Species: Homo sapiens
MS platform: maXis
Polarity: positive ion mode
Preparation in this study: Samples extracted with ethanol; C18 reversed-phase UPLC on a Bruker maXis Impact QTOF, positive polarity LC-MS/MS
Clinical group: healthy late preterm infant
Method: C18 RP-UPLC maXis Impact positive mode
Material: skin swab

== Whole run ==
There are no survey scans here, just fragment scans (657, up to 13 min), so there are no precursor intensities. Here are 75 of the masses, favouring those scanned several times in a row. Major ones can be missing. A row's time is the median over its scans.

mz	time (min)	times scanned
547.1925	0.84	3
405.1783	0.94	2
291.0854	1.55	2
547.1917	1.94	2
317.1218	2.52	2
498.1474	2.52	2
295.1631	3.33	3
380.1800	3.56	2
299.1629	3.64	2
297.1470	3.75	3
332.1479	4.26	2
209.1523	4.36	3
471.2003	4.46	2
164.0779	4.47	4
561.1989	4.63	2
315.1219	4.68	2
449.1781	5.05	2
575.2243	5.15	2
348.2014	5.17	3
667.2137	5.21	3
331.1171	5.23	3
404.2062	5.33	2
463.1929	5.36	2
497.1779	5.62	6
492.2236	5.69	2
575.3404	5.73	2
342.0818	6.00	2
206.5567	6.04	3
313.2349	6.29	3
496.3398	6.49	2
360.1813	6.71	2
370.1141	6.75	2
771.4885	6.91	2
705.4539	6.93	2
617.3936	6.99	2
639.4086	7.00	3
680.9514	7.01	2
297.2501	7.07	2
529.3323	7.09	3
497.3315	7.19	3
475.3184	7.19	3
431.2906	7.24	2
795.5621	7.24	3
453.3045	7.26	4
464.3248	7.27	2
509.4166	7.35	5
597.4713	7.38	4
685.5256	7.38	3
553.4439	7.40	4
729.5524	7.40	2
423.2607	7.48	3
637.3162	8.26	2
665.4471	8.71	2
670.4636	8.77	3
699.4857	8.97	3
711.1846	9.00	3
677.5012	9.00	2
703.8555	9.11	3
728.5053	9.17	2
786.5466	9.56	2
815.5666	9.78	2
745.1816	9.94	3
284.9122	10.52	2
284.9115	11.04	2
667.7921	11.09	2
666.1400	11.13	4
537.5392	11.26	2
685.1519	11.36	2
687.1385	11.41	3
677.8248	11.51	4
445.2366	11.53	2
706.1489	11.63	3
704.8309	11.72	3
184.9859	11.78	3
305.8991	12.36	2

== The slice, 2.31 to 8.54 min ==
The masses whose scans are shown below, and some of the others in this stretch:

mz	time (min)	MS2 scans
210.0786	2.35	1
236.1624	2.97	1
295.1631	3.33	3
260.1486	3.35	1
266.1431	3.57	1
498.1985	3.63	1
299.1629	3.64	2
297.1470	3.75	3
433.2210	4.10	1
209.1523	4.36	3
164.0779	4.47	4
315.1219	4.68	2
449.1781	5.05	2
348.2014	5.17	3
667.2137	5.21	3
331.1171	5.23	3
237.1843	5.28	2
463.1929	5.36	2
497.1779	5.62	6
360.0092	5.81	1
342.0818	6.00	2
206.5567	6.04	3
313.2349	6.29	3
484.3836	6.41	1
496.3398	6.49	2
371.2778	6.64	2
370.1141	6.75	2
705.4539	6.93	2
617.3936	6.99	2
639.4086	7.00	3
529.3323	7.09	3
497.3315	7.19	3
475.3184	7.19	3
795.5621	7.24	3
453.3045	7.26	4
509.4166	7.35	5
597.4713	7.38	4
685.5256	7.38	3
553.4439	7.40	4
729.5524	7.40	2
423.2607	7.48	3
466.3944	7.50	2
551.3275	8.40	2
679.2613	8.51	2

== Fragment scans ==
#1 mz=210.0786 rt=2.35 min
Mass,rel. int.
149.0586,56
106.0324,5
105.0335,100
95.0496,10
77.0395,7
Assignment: Ranked ion formulas (unconfirmed): C10H12NO4+ 0.35. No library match.

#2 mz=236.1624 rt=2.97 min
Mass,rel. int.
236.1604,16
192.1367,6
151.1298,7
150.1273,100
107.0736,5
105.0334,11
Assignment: The ion is C14H22NO2+. (p = 0.92).
Assigned peaks: 192.1367: C12H18NO+ (C2H4O lost); 150.1273: C10H16N+ (C4H6O2 lost); 105.0334: C7H5O+

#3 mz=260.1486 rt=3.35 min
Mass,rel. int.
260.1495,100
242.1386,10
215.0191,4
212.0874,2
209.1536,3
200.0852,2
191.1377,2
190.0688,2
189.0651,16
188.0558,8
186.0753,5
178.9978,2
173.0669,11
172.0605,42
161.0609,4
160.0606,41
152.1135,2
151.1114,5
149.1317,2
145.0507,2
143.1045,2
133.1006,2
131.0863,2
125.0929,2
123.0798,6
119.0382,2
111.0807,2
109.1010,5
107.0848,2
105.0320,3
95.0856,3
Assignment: 1,N6-Hydroxy-epoxyoctenal-adenine, CCCCCC(O)c1cnc2c3[nH]cnc3ncn12; C13H17N5O, [M+H]+. No standard was run. (p = 0.95). Likely class: Imidazopyrimidines.
Assigned peaks: 260.1495: precursor; 242.1386: C13H16N5+ (H2O lost); 188.0558: C8H6N5O+ (*C(O)c1cnc2c3[nH]cnc3ncn12); 172.0605: C8H6N5+ (C5H12O lost); 160.0606: C7H6N5+ (*c1cnc2c3[nH]cnc3ncn12); 151.1114: C10H15O+; 145.0507: C7H5N4+; 133.1006: C10H13+; 123.0798: C8H11O+; 109.1010: C8H13+; 95.0856: C7H11+
Candidates for C13H17N5O [M+H]+, with the chance of each: 1,N6-Hydroxy-epoxyoctenal-adenine, CCCCCC(O)c1cnc2c3[nH]cnc3ncn12 0.95; other 0.05

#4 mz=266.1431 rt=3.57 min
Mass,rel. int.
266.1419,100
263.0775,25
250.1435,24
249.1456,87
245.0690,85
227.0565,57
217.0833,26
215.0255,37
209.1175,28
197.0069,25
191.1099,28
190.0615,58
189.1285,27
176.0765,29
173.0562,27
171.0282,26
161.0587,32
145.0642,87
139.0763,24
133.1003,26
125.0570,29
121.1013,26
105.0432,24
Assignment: Best ion formula, uncertain: C13H22NaO4+. What was isolated is the M+1 isotope of that ion.

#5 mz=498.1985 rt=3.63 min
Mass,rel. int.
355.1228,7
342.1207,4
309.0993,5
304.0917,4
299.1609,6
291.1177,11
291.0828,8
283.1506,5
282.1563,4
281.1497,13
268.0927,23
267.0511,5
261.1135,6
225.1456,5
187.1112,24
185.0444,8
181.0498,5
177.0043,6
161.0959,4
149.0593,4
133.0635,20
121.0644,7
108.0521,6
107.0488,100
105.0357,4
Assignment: Best ion formula, uncertain: C23H32NO11+. (p = 0.69).
Assigned peaks: 355.1228: C13H23O11+; 342.1207: C15H20NO8+; 309.0993: C15H17O7+; 283.1506: C22H19+; 282.1563: C11H24NO7+; 267.0511: C12H11O7+; 261.1135: C15H17O4+; 187.1112: C13H15O+; 185.0444: C8H9O5+; 181.0498: C9H9O4+; 177.0043: C5H5O7+; 161.0959: C11H13O+; 133.0635: C9H9O+; 121.0644: C8H9O+; 107.0488: C7H7O+

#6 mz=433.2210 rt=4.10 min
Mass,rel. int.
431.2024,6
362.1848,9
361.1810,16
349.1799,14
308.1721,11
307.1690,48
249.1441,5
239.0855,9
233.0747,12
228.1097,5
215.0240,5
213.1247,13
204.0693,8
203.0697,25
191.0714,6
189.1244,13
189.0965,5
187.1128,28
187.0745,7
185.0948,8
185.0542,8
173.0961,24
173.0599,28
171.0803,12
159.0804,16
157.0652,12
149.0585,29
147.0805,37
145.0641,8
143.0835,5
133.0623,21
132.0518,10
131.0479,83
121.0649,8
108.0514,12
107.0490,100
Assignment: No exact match. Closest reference: 2-[1,7-bis(4-hydroxyphenyl)heptan-3-yloxy]-6-(hydroxymethyl)oxane-3,4,5-triol, OCC1OC(OC(CCCCc2ccc(O)cc2)CCc2ccc(O)cc2)C(O)C(O)C1O ([M+H]+ 463.2326), shifted by -30.0106 (-CH2O). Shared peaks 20, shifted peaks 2. Ion C24H33O7+, neutral C24H32O7. The scaffold is a hypothesis.
Assigned peaks: 349.1799: C23H25O3+; 307.1690: C21H23O2+; 203.0697: C12H11O3+; 187.1128: C13H15O+; 185.0948: C13H13O+; 173.0961: C12H13O+; 173.0599: C11H9O2+; 171.0803: C12H11O+; 159.0804: C11H11O+; 157.0652: C11H9O+; 149.0585: C9H9O2+; 147.0805: C10H11O+; 145.0641: C10H9O+; 131.0479: C9H7O+; 121.0649: C8H9O+; 107.0490: C7H7O+

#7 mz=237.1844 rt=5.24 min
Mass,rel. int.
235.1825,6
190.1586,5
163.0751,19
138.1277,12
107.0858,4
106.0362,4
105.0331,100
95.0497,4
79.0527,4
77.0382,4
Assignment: Ion C15H25O2+, likely [M+H]+ of C15H24O2; structure open. (p = 0.91).
Assigned peaks: 107.0858: C8H11+; 105.0331: C7H5O+

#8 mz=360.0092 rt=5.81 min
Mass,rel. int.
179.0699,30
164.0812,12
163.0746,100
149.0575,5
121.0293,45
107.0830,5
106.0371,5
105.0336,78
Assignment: Formula: undetermined. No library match.

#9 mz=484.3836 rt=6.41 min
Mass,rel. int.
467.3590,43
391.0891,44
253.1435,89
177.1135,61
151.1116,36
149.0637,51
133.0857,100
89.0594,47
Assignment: Ion C24H54NO8+, likely [M+NH4]+ of C24H50O8; structure open. (p = 0.92).
Assigned peaks: 467.3590: C24H51O8+ (NH3 lost); 253.1435: C14H21O4+; 177.1135: C8H17O4+; 151.1116: C10H15O+; 133.0857: C6H13O3+; 89.0594: C4H9O2+
Candidates for C24H50O8 [M+NH4]+, with the chance of each: CCCCCCCCCCOCCOCCOCCOCCOCCOCCOCCO 0.45; other 0.55

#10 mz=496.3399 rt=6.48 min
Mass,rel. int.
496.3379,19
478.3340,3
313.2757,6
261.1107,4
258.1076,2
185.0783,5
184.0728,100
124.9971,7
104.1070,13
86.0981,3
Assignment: Level 3: LPC 16:0 | C24H50NO7P | [M+H]+. Branching and the place of the chain on the backbone are not determined.
Assigned peaks: 496.3379: precursor; 313.2757: C19H37O3+; 184.0728: C5H15NO4P+; 104.1070: C5H14NO+

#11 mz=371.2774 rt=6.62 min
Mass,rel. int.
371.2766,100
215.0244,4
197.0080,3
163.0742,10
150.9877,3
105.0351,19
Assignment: Ranked ion formulas (unconfirmed): C21H39O5+ 0.15. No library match.

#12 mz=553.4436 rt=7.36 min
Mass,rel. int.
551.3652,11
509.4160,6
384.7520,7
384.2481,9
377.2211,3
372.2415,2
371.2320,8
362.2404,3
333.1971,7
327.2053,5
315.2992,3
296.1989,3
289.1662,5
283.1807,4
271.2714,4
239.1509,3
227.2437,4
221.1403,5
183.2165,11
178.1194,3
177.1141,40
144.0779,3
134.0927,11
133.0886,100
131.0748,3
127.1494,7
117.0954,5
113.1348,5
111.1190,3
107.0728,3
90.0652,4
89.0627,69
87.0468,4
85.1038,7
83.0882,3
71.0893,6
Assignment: The ion is C28H61N2O8+. This ion alone may not settle the call. (p = 0.95).
Assigned peaks: 509.4160: C26H57N2O7+ (C2H4O lost); 327.2053: C14H31O8+; 289.1662: C14H25O6+; 127.1494: C9H19+

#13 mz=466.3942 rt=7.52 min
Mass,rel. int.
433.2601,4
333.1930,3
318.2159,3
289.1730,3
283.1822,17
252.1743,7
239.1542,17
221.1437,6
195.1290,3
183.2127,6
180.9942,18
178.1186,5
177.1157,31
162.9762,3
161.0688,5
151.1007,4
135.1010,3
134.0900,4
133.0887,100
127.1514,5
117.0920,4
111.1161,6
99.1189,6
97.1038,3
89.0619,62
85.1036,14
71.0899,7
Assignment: Low-mass fragments fit 111.1161 C8H15+, 99.1189 C7H15+. Formula: undetermined. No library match.

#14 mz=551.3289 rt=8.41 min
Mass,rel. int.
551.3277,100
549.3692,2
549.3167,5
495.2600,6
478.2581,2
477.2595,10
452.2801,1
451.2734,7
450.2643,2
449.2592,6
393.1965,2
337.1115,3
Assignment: Ion C33H44FN2O4+, likely [M+H]+ of C33H43FN2O4; structure open. A better scan would help confirm this. (p = 0.70).
Assigned peaks: 551.3277: precursor; 477.2595: C29H34FN2O3+ (C4H10O lost); 393.1965: C24H26FN2O2+
Candidates for C33H43FN2O4 [M+H]+, with the chance of each: Cc1nc2c(cc(C3CCC(C)(C)CC3)n2C)c(-c2cc(F)c3c(c2C)CCCO3)c1C(OC(C)(C)C)C(=O)O 0.27; other 0.73

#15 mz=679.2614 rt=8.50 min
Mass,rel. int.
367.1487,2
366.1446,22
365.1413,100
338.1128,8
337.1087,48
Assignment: Ranked ion formulas (unconfirmed): C33H43O15+ 0.44. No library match.

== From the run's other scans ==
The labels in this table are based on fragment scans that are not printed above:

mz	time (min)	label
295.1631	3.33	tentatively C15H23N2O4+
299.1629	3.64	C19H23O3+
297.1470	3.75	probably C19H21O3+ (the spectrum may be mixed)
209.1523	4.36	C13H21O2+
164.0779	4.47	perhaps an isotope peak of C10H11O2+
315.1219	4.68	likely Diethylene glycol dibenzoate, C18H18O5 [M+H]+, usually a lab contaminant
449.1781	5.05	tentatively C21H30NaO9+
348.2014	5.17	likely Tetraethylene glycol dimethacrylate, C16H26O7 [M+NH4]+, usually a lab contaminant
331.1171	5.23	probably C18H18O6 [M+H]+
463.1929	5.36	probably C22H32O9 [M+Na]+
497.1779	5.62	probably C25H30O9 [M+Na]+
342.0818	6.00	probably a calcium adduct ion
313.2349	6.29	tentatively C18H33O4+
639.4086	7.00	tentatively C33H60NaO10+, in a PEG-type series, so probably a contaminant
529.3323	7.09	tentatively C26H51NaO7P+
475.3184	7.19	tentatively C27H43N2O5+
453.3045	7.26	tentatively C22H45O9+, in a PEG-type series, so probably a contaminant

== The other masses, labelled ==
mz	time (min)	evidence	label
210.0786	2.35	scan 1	unknown
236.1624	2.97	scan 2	C14H22NO2+
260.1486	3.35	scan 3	1,N6-Hydroxy-epoxyoctenal-adenine, C13H17N5O [M+H]+
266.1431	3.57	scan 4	perhaps an isotope peak of C13H22NaO4+
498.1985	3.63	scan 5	tentatively C23H32NO11+
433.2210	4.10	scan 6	probably C24H32O7 [M+H]+
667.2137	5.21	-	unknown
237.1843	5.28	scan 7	probably C15H24O2 [M+H]+
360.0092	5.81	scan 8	unknown
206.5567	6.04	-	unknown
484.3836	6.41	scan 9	probably C24H50O8 [M+NH4]+
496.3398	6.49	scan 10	LPC 16:0, C24H50NO7P [M+H]+
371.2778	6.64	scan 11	unknown
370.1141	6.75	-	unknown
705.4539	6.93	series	likely an ethoxylated polymer, one of a series with steps of C2H4O
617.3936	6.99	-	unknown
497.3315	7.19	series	likely an ethoxylated polymer, one of a series with steps of C2H4O
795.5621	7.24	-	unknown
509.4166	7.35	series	likely an ethoxylated polymer, one of a series with steps of C2H4O
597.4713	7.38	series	likely an ethoxylated polymer, one of a series with steps of C2H4O
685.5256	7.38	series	likely an ethoxylated polymer, one of a series with steps of C2H4O
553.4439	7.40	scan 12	probably C28H61N2O8+
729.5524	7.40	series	likely an ethoxylated polymer, one of a series with steps of C2H4O
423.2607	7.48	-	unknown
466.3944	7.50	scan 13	unknown
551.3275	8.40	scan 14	probably C33H43FN2O4 [M+H]+
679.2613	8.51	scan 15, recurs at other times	unknown (perhaps background, or a peak's tail)